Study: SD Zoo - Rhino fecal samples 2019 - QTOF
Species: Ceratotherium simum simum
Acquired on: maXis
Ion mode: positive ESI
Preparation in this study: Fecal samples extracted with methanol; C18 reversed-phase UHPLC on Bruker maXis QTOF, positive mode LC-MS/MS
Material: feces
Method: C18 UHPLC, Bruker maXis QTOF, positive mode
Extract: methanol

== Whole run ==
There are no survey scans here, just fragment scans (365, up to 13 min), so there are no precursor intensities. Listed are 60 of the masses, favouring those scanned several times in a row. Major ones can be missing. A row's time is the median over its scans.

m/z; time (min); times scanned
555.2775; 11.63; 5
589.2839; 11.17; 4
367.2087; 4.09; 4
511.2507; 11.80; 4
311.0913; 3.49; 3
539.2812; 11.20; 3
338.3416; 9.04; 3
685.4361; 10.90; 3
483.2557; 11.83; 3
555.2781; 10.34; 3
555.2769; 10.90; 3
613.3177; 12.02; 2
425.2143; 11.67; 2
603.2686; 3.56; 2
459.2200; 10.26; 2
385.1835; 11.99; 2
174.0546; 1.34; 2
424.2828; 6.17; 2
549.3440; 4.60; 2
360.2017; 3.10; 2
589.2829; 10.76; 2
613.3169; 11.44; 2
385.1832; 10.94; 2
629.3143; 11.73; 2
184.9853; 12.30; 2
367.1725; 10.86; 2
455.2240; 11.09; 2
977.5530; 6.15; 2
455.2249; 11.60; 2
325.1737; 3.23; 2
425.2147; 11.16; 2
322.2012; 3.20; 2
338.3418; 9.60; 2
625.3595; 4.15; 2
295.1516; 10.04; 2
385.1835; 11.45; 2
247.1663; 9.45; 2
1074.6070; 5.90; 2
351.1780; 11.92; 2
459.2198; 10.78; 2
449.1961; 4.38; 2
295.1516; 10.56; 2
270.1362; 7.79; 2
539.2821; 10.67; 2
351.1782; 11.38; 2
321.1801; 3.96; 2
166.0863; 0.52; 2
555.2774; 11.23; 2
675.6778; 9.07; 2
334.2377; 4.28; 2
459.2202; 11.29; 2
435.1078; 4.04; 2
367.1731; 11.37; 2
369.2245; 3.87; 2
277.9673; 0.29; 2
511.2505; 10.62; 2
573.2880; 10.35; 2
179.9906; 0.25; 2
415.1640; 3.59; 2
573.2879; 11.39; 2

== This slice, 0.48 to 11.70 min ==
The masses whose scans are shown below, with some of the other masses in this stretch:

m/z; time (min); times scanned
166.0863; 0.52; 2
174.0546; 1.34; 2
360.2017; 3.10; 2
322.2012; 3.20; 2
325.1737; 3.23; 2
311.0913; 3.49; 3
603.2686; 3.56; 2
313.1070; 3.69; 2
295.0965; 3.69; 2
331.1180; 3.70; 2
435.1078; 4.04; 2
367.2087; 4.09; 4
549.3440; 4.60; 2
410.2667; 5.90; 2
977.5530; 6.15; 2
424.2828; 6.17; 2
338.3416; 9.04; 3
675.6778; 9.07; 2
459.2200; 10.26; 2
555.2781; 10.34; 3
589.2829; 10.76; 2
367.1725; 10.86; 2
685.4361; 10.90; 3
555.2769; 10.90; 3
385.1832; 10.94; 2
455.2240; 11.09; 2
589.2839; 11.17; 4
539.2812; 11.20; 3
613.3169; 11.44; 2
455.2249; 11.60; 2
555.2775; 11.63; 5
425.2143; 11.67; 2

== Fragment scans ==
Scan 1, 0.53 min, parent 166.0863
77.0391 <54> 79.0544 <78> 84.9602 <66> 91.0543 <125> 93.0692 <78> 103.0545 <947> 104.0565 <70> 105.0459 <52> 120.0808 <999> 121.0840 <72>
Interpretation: Level 2: Phenylalanine | C9H11NO2 | [M+H]+ | NC(Cc1ccccc1)C(=O)O.
Peaks:
- 79.0544 C6H7+ (piece *c1ccccc1)
- 91.0543 C7H7+ benzyl/tropylium
- 93.0692 C7H9+ (piece *Cc1ccccc1)
- 103.0545 C8H7+ (CH5NO2 lost)
- 120.0808 C8H10N+ phenylalanine immonium

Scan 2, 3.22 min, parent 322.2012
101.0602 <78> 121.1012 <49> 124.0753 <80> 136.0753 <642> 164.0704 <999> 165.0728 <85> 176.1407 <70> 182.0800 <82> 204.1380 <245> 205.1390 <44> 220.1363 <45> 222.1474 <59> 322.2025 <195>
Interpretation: Composition C18H28NO4+; not identified further.
Peaks:
- 101.0602 C5H9O2+
- 121.1012 C9H13+
- 124.0753 C7H10NO+ (C11H18O3 lost)
- 136.0753 C8H10NO+ (C10H18O3 lost)
- 164.0704 C9H10NO2+ (C9H18O2 lost)
- 182.0800 C9H12NO3+ (C9H16O lost)
- 204.1380 C13H18NO+ (C5H10O3 lost)
- 222.1474 C13H20NO2+ (C5H8O2 lost)
- 322.2025 precursor

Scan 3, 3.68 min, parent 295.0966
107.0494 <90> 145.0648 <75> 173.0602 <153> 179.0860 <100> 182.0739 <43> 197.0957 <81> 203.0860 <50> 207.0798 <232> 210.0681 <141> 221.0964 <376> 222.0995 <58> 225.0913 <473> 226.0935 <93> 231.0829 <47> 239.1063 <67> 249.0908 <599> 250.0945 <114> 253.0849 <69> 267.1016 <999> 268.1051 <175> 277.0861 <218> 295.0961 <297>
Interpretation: Composition C18H15O4+; not identified further.
Peaks:
- 107.0494 C7H7O+ (C11H8O3 lost)
- 145.0648 C10H9O+ (C8H6O3 lost)
- 173.0602 C11H9O2+ (C7H6O2 lost)
- 179.0860 C14H11+ (C4H4O4 lost)
- 197.0957 C14H13O+ (C4H2O3 lost)
- 203.0860 C16H11+ (C2H4O4 lost)
- 207.0798 C15H11O+ (C3H4O3 lost)
- 221.0964 C16H13O+ (C2H2O3 lost)
- 225.0913 C15H13O2+ (C3H2O2 lost)
- 239.1063 C16H15O2+ (C2O2 lost)
- 249.0908 C17H13O2+ (CH2O2 lost)
- 253.0849 C16H13O3+ (C2H2O lost)
- 267.1016 C17H15O3+ (CO lost)
- 277.0861 C18H13O3+ (H2O lost)
- 295.0961 precursor

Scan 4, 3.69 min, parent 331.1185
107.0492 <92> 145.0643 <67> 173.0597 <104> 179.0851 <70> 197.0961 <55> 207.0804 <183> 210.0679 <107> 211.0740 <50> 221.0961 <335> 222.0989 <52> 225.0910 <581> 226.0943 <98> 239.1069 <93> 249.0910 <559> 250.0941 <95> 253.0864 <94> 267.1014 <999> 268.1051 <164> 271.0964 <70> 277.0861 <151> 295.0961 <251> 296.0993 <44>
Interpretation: Ion C18H19O6+, likely [M+H]+ of C18H18O6; structure open.
Peaks:
- 107.0492 C7H7O+
- 145.0643 C10H9O+ (C8H10O5 lost)
- 173.0597 C11H9O2+ (C7H10O4 lost)
- 179.0851 C14H11+ (C4H8O6 lost)
- 197.0961 C14H13O+ (C4H6O5 lost)
- 207.0804 C15H11O+ (C3H8O5 lost)
- 221.0961 C16H13O+ (C2H6O5 lost)
- 225.0910 C15H13O2+ (C3H6O4 lost)
- 239.1069 C16H15O2+ (C2H4O4 lost)
- 249.0910 C17H13O2+
- 253.0864 C16H13O3+ (C2H6O3 lost)
- 267.1014 C17H15O3+ (CH2O2 + H2O lost)
- 271.0964 C16H15O4+ (C2H4O2 lost)
- 277.0861 C18H13O3+ (3 H2O lost)
- 295.0961 C18H15O4+ (2 H2O lost)

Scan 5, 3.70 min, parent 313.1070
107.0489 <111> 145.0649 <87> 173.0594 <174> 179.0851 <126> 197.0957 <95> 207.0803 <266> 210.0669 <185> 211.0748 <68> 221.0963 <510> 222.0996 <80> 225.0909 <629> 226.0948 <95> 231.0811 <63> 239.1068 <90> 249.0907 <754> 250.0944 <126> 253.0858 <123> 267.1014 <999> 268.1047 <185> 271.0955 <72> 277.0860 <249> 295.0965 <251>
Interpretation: Appears at about the same time as scan 4, and the two masses fit one molecule, C18H18O6, as [M+H]+ there and [M+H-H2O]+ here. The ion is then C18H17O5+.
Peaks:
- 107.0489 C7H7O+
- 145.0649 C10H9O+ (C8H8O4 lost)
- 173.0594 C11H9O2+ (C7H8O3 lost)
- 179.0851 C14H11+ (C4H6O5 lost)
- 197.0957 C14H13O+ (C4H4O4 lost)
- 207.0803 C15H11O+ (C3H6O4 lost)
- 211.0748 C14H11O2+ (C4H6O3 lost)
- 221.0963 C16H13O+ (C2H4O4 lost)
- 225.0909 C15H13O2+ (C3H4O3 lost)
- 231.0811 C17H11O+
- 239.1068 C16H15O2+ (C2H2O3 lost)
- 249.0907 C17H13O2+ (CH2O2 + H2O lost)
- 253.0858 C16H13O3+ (C2H4O2 lost)
- 267.1014 C17H15O3+ (CH2O2 lost)
- 271.0955 C16H15O4+ (C2H2O lost)
- 277.0860 C18H13O3+ (2 H2O lost)
- 295.0965 C18H15O4+ (H2O lost)

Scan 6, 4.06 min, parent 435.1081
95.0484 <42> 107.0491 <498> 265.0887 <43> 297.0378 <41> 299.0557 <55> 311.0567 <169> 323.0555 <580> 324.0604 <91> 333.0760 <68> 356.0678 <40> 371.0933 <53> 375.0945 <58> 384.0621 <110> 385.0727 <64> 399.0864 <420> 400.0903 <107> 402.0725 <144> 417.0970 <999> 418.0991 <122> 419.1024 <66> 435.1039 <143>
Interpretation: Ion C24H19O8+, likely [M+H]+ of C24H18O8; structure open.
Peaks:
- 95.0484 C6H7O+
- 107.0491 C7H7O+
- 297.0378 C16H9O6+ (C8H10O2 lost)
- 299.0557 C16H11O6+ (C8H8O2 lost)
- 311.0567 C17H11O6+ (C7H8O2 lost)
- 323.0555 C18H11O6+ (C6H8O2 lost)
- 333.0760 C20H13O5+ (C4H6O3 lost)
- 371.0933 C23H15O5+ (CH2O2 + H2O lost)
- 385.0727 C23H13O6+
- 399.0864 C24H15O6+ (2 H2O lost)
- 417.0970 C24H17O7+ (H2O lost)
- 435.1039 precursor

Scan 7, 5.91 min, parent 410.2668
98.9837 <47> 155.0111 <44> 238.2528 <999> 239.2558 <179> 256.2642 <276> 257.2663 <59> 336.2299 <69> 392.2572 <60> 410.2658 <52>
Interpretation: [M+H]+ of LPE O-14:1, C19H40NO6P.
Peaks:
- 98.9837 H4O4P+
- 155.0111 C3H8O5P+
- 238.2528 C16H32N+ (C3H9O6P lost)
- 256.2642 C16H34NO+ (C3H7O5P lost)
- 336.2299 C16H35NO4P+ (C3H6O2 lost)
- 392.2572 C19H39NO5P+ (H2O lost)
- 410.2658 precursor

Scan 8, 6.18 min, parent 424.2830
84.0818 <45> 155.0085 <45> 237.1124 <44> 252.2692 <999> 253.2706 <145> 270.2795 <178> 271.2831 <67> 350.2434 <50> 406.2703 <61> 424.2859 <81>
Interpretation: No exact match. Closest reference: LPE O-16:1 ([M+H]+ 438.2979), shifted by -14.0157 (-CH2). Formula C20H42NO6P, [M+H]+. Suggests one CH2 fewer (demethylated form or lower homolog). The formula is firmer than the structure.
Peaks:
- 84.0818 C5H10N+
- 252.2692 C17H34N+ (C3H9O6P lost)
- 270.2795 C17H36NO+ (C3H7O5P lost)
- 350.2434 C17H37NO4P+ (C3H6O2 lost)
- 406.2703 C20H41NO5P+ (H2O lost)
- 424.2859 precursor

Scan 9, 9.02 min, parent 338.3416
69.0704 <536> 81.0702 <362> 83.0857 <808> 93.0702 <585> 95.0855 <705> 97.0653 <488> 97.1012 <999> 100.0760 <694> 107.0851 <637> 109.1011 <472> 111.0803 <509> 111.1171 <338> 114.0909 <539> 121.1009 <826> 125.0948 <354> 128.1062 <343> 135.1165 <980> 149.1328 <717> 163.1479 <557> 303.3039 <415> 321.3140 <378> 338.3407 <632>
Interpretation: Composition C22H44NO+; not identified further.
Peaks:
- 69.0704 C5H9+
- 81.0702 C6H9+
- 83.0857 C6H11+
- 93.0702 C7H9+
- 95.0855 C7H11+
- 97.0653 C6H9O+
- 97.1012 C7H13+
- 100.0760 C5H10NO+
- 107.0851 C8H11+
- 109.1011 C8H13+
- 111.0803 C7H11O+
- 111.1171 C8H15+
- 114.0909 C6H12NO+
- 121.1009 C9H13+
- 128.1062 C7H14NO+
- 135.1165 C10H15+
- 149.1328 C11H17+
- 163.1479 C12H19+
- 303.3039 C22H39+ (H2O + NH3 lost)
- 321.3140 C22H41O+ (NH3 lost)
- 338.3407 precursor

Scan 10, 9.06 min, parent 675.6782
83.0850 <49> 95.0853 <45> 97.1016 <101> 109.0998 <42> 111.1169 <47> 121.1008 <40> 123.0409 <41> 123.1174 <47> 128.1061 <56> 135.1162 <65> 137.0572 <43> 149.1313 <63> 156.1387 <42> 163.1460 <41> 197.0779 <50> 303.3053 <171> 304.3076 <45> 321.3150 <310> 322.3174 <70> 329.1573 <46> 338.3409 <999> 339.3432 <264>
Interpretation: Composition C44H87N2O2+; not identified further.
Peaks:
- 83.0850 C6H11+
- 95.0853 C7H11+
- 97.1016 C7H13+
- 111.1169 C8H15+
- 121.1008 C9H13+
- 123.1174 C9H15+
- 128.1061 C7H14NO+
- 135.1162 C10H15+
- 149.1313 C11H17+
- 156.1387 C9H18NO+
- 303.3053 C22H39+
- 321.3150 C22H41O+
- 338.3409 C22H44NO+

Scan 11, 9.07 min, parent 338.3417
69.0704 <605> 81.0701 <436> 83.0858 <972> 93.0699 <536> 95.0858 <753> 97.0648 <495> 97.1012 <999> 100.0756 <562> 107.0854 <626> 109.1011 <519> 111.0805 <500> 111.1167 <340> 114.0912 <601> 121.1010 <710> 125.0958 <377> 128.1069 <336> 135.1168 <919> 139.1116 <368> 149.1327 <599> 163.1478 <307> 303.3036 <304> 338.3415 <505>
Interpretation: Composition C22H44NO+; not identified further.
Peaks:
- 69.0704 C5H9+
- 81.0701 C6H9+
- 83.0858 C6H11+
- 93.0699 C7H9+
- 95.0858 C7H11+
- 97.0648 C6H9O+
- 97.1012 C7H13+
- 100.0756 C5H10NO+
- 107.0854 C8H11+
- 109.1011 C8H13+
- 111.0805 C7H11O+
- 111.1167 C8H15+
- 114.0912 C6H12NO+
- 121.1010 C9H13+
- 125.0958 C8H13O+
- 128.1069 C7H14NO+
- 135.1168 C10H15+
- 139.1116 C9H15O+ (C13H29N lost)
- 149.1327 C11H17+
- 163.1478 C12H19+
- 303.3036 C22H39+ (H2O + NH3 lost)
- 338.3415 precursor

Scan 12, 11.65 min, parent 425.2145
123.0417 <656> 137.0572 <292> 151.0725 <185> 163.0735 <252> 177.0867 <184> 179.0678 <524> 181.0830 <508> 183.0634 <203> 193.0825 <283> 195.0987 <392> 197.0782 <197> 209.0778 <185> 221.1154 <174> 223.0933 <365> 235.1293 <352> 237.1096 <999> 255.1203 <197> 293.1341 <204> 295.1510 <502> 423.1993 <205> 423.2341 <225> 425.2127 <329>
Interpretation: Ion C20H34NaO8+, likely [M+Na]+ of C20H34O8; structure open.
Peaks:
- 151.0725 C7H12NaO2+
- 163.0735 C8H12NaO2+
- 221.1154 C11H18NaO3+
- 223.0933 C10H16NaO4+
- 293.1341 C14H22NaO5+ (C6H12O3 lost)
- 425.2127 precursor

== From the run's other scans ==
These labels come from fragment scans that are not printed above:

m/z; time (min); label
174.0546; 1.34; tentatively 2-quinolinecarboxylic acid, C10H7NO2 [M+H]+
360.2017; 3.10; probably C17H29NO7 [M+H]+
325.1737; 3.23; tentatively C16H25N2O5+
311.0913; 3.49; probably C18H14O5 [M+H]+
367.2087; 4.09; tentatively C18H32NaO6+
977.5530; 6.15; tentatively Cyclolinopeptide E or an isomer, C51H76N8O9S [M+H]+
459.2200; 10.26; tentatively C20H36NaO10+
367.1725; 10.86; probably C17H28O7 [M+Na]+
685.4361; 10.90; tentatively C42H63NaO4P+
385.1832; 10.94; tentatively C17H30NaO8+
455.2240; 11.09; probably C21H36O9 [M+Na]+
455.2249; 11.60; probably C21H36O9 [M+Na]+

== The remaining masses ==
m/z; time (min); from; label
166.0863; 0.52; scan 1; putatively Phenylalanine, C9H11NO2 [M+H]+
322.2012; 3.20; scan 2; C18H28NO4+
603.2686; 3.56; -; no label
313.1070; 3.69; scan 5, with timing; probably [M+H-H2O]+ of the molecule that gives 331.1180 (C18H18O6)
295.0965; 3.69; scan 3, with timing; probably [M+H-2H2O]+ of the molecule that gives 331.1180 (C18H18O6)
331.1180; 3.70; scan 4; probably C18H18O6 [M+H]+
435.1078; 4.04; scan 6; probably C24H18O8 [M+H]+
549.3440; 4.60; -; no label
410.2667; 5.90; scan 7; LPE O-14:1, C19H40NO6P [M+H]+
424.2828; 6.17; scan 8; probably C20H42NO6P [M+H]+
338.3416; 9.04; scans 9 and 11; C22H44NO+
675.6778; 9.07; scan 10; C44H87N2O2+
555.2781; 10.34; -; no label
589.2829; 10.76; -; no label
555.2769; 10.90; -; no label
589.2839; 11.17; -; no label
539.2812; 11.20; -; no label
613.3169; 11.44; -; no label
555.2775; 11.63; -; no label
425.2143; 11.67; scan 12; probably C20H34O8 [M+Na]+

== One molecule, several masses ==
- At 3.70 min, 3 masses probably come from one molecule, C18H18O6: 331.1180 [M+H]+, 313.1070 [M+H-H2O]+ and 295.0965 [M+H-2H2O]+.